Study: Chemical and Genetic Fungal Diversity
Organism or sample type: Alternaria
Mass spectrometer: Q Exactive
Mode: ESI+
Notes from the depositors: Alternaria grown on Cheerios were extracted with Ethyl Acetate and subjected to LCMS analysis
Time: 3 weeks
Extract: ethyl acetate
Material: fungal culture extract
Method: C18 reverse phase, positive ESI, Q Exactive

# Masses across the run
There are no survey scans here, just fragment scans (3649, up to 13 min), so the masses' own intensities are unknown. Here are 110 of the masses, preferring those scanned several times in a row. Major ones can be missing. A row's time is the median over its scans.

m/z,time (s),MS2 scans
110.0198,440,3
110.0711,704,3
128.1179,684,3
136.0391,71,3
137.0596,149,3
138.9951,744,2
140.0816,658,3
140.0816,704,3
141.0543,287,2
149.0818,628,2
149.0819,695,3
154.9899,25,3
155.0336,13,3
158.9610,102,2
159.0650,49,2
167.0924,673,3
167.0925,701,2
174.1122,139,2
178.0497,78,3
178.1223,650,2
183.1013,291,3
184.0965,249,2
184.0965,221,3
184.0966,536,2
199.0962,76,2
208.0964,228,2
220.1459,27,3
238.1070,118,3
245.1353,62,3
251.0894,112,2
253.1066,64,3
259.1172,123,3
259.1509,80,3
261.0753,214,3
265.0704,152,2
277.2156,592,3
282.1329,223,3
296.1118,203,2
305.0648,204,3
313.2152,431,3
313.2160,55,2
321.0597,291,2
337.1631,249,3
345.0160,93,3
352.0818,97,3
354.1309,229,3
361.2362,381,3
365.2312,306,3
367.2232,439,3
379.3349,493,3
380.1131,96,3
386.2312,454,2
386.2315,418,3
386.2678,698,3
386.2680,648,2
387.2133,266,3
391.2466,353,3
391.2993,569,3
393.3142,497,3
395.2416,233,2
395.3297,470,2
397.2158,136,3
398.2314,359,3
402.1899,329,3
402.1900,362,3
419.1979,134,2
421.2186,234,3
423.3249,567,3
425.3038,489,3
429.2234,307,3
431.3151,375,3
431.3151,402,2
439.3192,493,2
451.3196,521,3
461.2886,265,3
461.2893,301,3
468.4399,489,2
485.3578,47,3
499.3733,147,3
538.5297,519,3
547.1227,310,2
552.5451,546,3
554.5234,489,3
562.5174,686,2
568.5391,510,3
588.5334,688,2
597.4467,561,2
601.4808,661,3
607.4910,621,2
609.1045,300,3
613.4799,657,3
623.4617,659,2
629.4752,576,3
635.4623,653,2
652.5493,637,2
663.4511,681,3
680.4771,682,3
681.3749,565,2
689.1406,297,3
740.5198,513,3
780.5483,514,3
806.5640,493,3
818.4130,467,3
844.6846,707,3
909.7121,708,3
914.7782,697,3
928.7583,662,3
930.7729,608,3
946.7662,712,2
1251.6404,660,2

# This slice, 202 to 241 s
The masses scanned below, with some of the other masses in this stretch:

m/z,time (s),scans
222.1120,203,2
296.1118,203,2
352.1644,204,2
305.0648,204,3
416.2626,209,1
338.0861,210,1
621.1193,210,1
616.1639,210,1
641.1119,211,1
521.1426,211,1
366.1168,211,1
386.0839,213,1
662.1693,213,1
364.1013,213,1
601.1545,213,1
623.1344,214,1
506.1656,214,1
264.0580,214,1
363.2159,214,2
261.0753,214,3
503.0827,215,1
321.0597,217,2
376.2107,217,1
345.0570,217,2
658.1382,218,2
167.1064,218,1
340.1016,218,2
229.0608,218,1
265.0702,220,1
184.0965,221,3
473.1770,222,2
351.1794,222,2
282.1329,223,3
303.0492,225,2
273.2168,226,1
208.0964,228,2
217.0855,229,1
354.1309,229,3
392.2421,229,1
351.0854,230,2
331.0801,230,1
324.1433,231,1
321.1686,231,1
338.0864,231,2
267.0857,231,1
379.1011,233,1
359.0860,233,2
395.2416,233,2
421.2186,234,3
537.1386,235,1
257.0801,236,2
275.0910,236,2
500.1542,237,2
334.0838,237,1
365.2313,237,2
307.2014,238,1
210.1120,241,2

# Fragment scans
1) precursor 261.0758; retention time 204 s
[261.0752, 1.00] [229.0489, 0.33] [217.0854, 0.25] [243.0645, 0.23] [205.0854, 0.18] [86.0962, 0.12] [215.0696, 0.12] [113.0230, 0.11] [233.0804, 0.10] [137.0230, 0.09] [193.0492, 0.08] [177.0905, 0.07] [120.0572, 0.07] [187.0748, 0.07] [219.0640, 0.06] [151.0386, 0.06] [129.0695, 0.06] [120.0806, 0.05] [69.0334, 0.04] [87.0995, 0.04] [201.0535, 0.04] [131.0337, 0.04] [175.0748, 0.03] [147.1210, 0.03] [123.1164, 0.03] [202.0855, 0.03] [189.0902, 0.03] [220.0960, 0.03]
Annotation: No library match. No formula scored well. Neutral losses: H2O to 243.0645, CH4O to 229.0489, CO2 to 217.0854, CH2O2 to 215.0696. Fragments with one fitting formula: 129.0695 C10H9+, 113.0230 C5H5O3+, 86.0962 C5H12N+, 69.0334 C4H5O+.

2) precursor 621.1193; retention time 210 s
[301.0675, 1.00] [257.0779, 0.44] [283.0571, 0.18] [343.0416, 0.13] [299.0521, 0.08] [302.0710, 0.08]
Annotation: Best ion formula, uncertain: C29H26NaO14+. Another ion of the same compound would help confirm this.
Fragment ions: 343.0416 C15H12NaO8+; 301.0675 C14H14NaO6+; 299.0521 C14H12NaO6+; 283.0571 C14H12NaO5+; 257.0779 C13H14NaO4+

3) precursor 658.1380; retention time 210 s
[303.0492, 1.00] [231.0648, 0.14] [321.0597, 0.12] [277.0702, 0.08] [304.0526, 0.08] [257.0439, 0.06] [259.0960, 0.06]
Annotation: Best ion formula, uncertain: C30H28NO16+. Another ion of the same compound would help confirm this.
Fragment ions: 321.0597 C15H13O8+; 303.0492 C15H11O7+; 277.0702 C14H13O6+; 259.0960 C15H15O4+; 257.0439 C14H9O5+; 231.0648 C13H11O4+

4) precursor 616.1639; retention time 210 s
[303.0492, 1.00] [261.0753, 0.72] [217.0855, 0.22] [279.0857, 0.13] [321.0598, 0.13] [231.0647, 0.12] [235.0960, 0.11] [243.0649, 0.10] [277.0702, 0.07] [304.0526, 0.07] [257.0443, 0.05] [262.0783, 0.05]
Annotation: Likely formula C29H26O14 ([M+NH4]+, ion C29H30NO14+). This scan alone may not settle the call.
Fragment ions: 321.0598 C15H13O8+; 303.0492 C15H11O7+; 279.0857 C14H15O6+; 277.0702 C14H13O6+; 261.0753 C14H13O5+; 257.0443 C14H9O5+; 243.0649 C14H11O4+; 235.0960 C13H15O4+; 231.0647 C13H11O4+; 217.0855 C13H13O3+

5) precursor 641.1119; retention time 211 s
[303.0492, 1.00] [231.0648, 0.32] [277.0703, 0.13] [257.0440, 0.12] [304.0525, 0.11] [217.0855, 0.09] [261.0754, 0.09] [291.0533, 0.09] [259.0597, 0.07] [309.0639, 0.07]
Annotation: Best ion formula, uncertain: C30H25O16+.
Fragment ions: 303.0492 C15H11O7+; 277.0703 C14H13O6+; 261.0754 C14H13O5+; 259.0597 C14H11O5+; 257.0440 C14H9O5+; 231.0648 C13H11O4+; 217.0855 C13H13O3+

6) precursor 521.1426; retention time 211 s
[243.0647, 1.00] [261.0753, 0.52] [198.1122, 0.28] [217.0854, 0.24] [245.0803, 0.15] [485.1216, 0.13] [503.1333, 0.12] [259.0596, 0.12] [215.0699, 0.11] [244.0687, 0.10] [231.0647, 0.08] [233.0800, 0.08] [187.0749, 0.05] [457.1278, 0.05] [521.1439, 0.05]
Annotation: Best ion formula, uncertain: C28H25O10+.
Fragment ions: 521.1439 C28H25O10+ (precursor); 503.1333 C28H23O9+ loss of H2O; 485.1216 C28H21O8+ loss of 2 H2O; 457.1278 C27H21O7+ loss of CH2O2 + H2O; 261.0753 C14H13O5+; 259.0596 C14H11O5+; 245.0803 C14H13O4+; 243.0647 C14H11O4+; 233.0800 C13H13O4+; 231.0647 C13H11O4+; 217.0854 C13H13O3+; 215.0699 C13H11O3+; 187.0749 C12H11O2+

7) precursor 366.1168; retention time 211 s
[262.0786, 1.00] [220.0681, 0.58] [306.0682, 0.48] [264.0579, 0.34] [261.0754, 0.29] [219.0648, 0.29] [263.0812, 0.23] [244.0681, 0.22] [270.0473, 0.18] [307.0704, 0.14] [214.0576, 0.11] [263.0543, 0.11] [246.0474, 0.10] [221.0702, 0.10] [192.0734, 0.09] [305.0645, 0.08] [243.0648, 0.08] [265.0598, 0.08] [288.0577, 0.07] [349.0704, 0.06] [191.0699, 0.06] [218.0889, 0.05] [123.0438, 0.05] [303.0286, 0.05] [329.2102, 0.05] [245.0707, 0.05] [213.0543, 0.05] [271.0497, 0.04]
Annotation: Best ion formula, uncertain: C17H20NO8+. This scan alone may not settle the call. Much of the strong signal is not assigned to this ion.

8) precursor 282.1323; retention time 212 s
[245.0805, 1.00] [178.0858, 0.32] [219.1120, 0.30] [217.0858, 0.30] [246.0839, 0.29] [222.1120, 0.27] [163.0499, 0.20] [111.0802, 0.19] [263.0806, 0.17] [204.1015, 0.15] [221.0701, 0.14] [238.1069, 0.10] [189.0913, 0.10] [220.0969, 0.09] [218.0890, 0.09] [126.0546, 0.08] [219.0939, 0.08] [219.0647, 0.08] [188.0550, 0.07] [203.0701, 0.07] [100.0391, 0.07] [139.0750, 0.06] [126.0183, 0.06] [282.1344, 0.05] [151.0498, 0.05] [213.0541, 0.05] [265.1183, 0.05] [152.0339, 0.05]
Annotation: Probably not a sample metabolite as such: calcium adduct ion, CaC8H24N3O5+.

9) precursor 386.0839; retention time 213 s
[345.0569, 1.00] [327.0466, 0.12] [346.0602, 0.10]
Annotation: Best ion formula, uncertain: C17H17NNaO8+. Another ion of the same compound would help confirm this.
Fragment ions: 345.0569 C15H14NaO8+ loss of C2H3N; 327.0466 C15H12NaO7+ loss of C2H5NO

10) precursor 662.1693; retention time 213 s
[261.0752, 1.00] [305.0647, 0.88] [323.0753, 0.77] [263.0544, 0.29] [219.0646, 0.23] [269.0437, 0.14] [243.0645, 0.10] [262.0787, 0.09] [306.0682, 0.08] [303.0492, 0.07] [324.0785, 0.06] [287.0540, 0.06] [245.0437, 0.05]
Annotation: Best ion formula, uncertain: C30H32NO16+. Another ion of the same compound would help confirm this.
Fragment ions: 323.0753 C15H15O8+; 305.0647 C15H13O7+; 303.0492 C15H11O7+; 287.0540 C15H11O6+; 269.0437 C15H9O5+; 263.0544 C13H11O6+; 261.0752 C14H13O5+; 245.0437 C13H9O5+; 243.0645 C14H11O4+; 219.0646 C12H11O4+

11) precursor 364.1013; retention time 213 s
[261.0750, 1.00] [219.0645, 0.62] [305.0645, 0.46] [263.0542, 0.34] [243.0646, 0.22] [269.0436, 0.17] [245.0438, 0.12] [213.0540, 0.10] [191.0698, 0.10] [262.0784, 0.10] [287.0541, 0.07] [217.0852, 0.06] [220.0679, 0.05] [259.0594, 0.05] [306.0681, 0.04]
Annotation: Best ion formula, uncertain: C17H18NO8+.
Fragment ions: 305.0645 C15H13O7+ loss of C2H5NO; 287.0541 C15H11O6+ loss of C2H7NO2; 269.0436 C15H9O5+; 263.0542 C13H11O6+; 261.0750 C14H13O5+; 259.0594 C14H11O5+; 245.0438 C13H9O5+; 243.0646 C14H11O4+; 219.0645 C12H11O4+; 217.0852 C13H13O3+; 213.0540 C13H9O3+; 191.0698 C11H11O3+

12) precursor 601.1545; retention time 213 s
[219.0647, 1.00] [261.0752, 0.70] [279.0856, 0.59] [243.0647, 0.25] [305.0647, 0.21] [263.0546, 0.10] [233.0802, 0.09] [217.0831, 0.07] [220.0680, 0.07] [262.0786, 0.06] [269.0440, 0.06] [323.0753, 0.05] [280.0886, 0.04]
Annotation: Best ion formula, uncertain: C29H29O14+.
Fragment ions: 323.0753 C15H15O8+; 305.0647 C15H13O7+; 279.0856 C14H15O6+; 269.0440 C15H9O5+; 263.0546 C13H11O6+; 261.0752 C14H13O5+; 243.0647 C14H11O4+; 233.0802 C13H13O4+; 219.0647 C12H11O4+

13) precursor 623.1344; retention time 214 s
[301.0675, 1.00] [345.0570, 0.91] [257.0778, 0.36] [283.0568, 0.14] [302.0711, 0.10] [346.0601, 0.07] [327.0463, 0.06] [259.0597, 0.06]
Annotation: Best ion formula, uncertain: C29H28NaO14+. Another ion of the same compound would help confirm this.
Fragment ions: 345.0570 C15H14NaO8+; 327.0463 C15H12NaO7+; 301.0675 C14H14NaO6+; 283.0568 C14H12NaO5+; 259.0597 C14H11O5+; 257.0778 C13H14NaO4+

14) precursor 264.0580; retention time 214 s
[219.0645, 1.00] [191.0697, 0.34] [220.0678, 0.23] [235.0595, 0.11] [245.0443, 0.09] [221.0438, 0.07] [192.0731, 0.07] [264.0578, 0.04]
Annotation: Best ion formula, uncertain: C13H11O6+. What was isolated is the M+1 isotope of that ion.

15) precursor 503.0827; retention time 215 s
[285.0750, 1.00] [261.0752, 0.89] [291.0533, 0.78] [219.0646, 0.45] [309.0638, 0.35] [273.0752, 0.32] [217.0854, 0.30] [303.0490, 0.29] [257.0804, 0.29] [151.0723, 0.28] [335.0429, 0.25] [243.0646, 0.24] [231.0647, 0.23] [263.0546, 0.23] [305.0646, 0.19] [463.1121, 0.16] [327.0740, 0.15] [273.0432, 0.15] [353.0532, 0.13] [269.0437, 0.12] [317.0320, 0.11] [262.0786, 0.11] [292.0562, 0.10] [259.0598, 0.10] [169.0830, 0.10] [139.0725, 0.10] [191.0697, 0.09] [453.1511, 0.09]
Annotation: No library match. Ranked ion formulas (unconfirmed): C20H23O13S+ 0.25.

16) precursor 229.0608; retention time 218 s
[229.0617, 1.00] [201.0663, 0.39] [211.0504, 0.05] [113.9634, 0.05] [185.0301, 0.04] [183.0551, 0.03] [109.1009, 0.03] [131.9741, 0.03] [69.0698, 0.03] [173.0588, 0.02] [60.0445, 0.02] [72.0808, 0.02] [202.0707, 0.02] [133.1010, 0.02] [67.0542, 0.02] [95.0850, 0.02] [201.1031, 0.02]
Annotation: Best ion formula, uncertain: C12H9N2O3+. This spectrum alone may not be enough to confirm it.
Fragment ions: 229.0617 C12H9N2O3+ (precursor); 211.0504 C12H7N2O2+ loss of H2O; 201.0663 C11H9N2O2+ loss of CO; 183.0551 C11H7N2O+ loss of CH2O2; 173.0588 C11H9O2+ loss of CN2O

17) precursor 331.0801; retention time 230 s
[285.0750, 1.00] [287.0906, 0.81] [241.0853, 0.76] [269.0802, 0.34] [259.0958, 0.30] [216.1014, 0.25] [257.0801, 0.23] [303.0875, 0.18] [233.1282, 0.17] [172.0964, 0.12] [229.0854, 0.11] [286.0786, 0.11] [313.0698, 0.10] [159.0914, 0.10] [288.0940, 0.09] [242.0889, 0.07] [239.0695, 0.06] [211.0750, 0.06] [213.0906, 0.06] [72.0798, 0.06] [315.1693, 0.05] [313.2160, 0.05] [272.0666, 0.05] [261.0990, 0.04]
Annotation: Composition C17H15O7+; not identified further.
Fragment ions: 313.0698 C17H13O6+ loss of H2O; 287.0906 C16H15O5+ loss of CO2; 285.0750 C16H13O5+ loss of CH2O2; 269.0802 C16H13O4+ loss of CH2O3; 259.0958 C15H15O4+ loss of C2O3; 257.0801 C15H13O4+ loss of C2H2O3; 241.0853 C15H13O3+ loss of C2H2O4; 239.0695 C15H11O3+ loss of C2H4O4; 229.0854 C14H13O3+; 213.0906 C14H13O2+; 211.0750 C14H11O2+

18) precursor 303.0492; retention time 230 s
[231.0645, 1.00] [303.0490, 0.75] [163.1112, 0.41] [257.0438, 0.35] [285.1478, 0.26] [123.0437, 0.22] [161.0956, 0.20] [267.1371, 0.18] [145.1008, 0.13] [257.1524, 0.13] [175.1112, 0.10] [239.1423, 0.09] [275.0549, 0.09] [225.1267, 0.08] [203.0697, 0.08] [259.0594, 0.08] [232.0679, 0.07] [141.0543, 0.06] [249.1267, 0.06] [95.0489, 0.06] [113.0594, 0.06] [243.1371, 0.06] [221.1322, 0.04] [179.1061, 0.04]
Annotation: Best ion formula, uncertain: C15H11O7+. May be an in-source fragment.
Fragment ions: 303.0490 C15H11O7+ (precursor); 275.0549 C14H11O6+ loss of CO; 259.0594 C14H11O5+ loss of CO2; 257.0438 C14H9O5+ loss of CH2O2; 231.0645 C13H11O4+ loss of C2O3; 203.0697 C12H11O3+ loss of C3O4; 123.0437 C7H7O2+

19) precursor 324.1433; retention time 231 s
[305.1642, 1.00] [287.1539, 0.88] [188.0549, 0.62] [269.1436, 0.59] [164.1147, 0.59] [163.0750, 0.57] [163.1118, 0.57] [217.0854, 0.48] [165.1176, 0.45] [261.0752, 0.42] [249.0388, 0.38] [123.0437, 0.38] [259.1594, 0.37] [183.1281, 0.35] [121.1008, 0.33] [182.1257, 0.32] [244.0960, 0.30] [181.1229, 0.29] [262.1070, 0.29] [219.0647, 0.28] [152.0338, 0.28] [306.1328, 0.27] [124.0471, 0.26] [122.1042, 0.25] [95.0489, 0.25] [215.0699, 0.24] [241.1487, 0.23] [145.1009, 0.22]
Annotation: Likely formula C16H21NO6 ([M+H]+, ion C16H22NO6+).
Fragment ions: 306.1328 C16H20NO5+ loss of H2O; 262.1070 C14H16NO4+ loss of C2H6O2; 261.0752 C14H13O5+; 244.0960 C14H14NO3+; 219.0647 C12H11O4+; 217.0854 C13H13O3+; 215.0699 C13H11O3+; 188.0549 C7H10NO5+; 181.1229 C11H17O2+; 163.1118 C11H15O+; 163.0750 C10H11O2+; 152.0338 C7H6NO3+; 145.1009 C11H13+; 123.0437 C7H7O2+; 95.0489 C6H7O+

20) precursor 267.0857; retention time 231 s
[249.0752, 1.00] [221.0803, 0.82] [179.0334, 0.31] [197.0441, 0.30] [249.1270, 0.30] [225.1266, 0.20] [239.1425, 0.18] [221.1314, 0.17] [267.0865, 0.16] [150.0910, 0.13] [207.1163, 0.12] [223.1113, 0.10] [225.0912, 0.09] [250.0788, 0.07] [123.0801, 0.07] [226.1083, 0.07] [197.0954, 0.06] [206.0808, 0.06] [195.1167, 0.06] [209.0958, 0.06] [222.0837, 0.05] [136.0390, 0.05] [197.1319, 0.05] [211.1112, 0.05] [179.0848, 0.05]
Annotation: Likely formula C13H14O6 ([M+H]+, ion C13H15O6+).
Fragment ions: 267.0865 C13H15O6+ (precursor); 249.0752 C13H13O5+ loss of H2O; 221.0803 C12H13O4+ loss of CH2O2; 197.0441 C9H9O5+ loss of C4H6O; 179.0334 C9H7O4+ loss of C4H8O2; 123.0801 C8H11O+

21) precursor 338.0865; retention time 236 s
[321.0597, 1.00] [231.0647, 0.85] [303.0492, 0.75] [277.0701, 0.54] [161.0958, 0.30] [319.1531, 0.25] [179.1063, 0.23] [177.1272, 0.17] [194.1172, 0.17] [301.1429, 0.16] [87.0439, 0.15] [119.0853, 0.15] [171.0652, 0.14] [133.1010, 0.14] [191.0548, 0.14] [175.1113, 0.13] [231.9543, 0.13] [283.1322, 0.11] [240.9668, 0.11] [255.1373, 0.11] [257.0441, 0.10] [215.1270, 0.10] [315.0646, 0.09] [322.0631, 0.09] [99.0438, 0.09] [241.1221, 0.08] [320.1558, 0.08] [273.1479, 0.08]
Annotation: [M+NH4]+ of C15H12O8; a weak lead is alternarian acid, COc1cc(O)c(C(=O)O)c(-c2c(C)cc(C(=O)O)oc2=O)c1 or something close to it.
Possible structures for C15H12O8 [M+NH4]+ (probability): alternarian acid, COc1cc(O)c(C(=O)O)c(-c2c(C)cc(C(=O)O)oc2=O)c1 0.20; COc1cc(O)cc(-c2c(C)cc(C(=O)O)oc2=O)c1C(=O)O 0.06; COc1cc(O)c(C(=O)O)c(-c2c(C)cc(=O)oc2C(=O)O)c1 0.04; not listed 0.70
Fragment ions: 321.0597 C15H13O8+ loss of NH3; 303.0492 C15H11O7+ loss of H2O + NH3; 277.0701 C14H13O6+ loss of CH3NO2; 257.0441 C14H9O5+; 231.0647 C13H11O4+; 191.0548 C7H11O6+; 175.1113 C12H15O+; 171.0652 C8H11O4+; 161.0958 C11H13O+; 133.1010 C10H13+; 119.0853 C9H11+; 99.0438 C5H7O2+; 87.0439 C4H7O2+

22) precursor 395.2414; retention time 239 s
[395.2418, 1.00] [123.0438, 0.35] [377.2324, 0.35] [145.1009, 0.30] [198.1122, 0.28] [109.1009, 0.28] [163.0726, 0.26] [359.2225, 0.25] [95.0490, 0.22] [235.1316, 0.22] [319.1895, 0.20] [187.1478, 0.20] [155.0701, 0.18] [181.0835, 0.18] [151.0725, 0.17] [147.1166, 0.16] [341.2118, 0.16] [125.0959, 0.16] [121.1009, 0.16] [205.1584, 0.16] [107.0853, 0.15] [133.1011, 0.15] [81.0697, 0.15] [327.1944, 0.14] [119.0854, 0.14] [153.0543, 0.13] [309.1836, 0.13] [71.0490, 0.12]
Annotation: Likely formula C22H34O6 ([M+H]+, ion C22H35O6+).
Possible structures for C22H34O6 [M+H]+ (probability): Guignardone W, COC1CC(O)C2=C(CC3C(C(C)=CCC(O)C(C)(C)O)CCC3(C)O2)C1=O 0.17; not listed 0.83
Fragment ions: 395.2418 C22H35O6+ (precursor); 377.2324 C22H33O5+ loss of H2O; 327.1944 C21H27O3+; 319.1895 C19H27O4+ loss of C3H8O2; 309.1836 C21H25O2+; 235.1316 C14H19O3+; 205.1584 C14H21O+; 187.1478 C14H19+; 155.0701 C8H11O3+; 153.0543 C8H9O3+; 147.1166 C11H15+; 145.1009 C11H13+; 133.1011 C10H13+; 125.0959 C8H13O+; 123.0438 C7H7O2+; 119.0854 C9H11+; 109.1009 C8H13+; 107.0853 C8H11+; 95.0490 C6H7O+; 81.0697 C6H9+; 71.0490 C4H7O+

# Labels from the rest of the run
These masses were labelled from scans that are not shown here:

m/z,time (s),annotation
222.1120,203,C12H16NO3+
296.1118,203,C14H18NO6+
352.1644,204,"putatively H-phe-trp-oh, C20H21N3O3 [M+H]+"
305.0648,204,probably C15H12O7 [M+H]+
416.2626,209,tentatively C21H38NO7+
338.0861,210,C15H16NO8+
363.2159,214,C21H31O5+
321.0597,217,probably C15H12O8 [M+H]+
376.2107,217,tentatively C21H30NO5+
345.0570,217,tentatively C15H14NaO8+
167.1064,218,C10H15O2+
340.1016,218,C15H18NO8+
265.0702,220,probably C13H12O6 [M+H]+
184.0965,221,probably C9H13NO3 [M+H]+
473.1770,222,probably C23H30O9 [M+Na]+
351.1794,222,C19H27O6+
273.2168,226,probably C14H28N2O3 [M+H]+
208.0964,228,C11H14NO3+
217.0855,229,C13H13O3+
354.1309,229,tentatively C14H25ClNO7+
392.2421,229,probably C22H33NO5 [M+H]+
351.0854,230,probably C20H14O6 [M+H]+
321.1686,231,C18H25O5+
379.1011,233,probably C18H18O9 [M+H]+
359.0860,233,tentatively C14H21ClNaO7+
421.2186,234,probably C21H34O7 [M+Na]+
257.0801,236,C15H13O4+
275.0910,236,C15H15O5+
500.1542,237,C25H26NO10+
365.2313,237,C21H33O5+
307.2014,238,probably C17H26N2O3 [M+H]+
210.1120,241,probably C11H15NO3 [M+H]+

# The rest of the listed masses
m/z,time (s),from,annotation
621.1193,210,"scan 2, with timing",probably [M+Na]+ of the molecule that gives 616.1639 (C29H26O14)
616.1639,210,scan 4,probably C29H26O14 [M+NH4]+
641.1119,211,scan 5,tentatively C30H25O16+
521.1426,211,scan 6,tentatively C28H25O10+
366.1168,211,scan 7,tentatively C17H20NO8+ (the spectrum may be mixed)
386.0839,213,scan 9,tentatively C17H17NNaO8+
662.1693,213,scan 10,tentatively C30H32NO16+
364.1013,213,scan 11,tentatively C17H18NO8+
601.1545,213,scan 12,tentatively C29H29O14+
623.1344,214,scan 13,tentatively C29H28NaO14+
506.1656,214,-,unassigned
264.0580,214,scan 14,perhaps an isotope peak of C13H11O6+
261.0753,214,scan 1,unassigned
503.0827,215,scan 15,unassigned
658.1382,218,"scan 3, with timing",probably [2M+NH4]+ of the molecule that gives 321.0597 (C15H12O8)
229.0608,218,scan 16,tentatively C12H9N2O3+
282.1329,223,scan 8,probably a calcium adduct ion
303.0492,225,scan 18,tentatively C15H11O7+
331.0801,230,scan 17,C17H15O7+
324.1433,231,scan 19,probably C16H21NO6 [M+H]+
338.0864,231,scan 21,"tentatively alternarian acid or an isomer, C15H12O8 [M+NH4]+"
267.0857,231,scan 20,probably C13H14O6 [M+H]+
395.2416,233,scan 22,probably C22H34O6 [M+H]+
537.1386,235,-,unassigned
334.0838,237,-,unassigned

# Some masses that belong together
- At 210 s, 2 masses probably come from one molecule, C29H26O14: 616.1639 [M+NH4]+ and 621.1193 [M+Na]+.
- At 217 s, 2 masses probably come from one molecule, C15H12O8: 321.0597 [M+H]+ and 658.1382 [2M+NH4]+.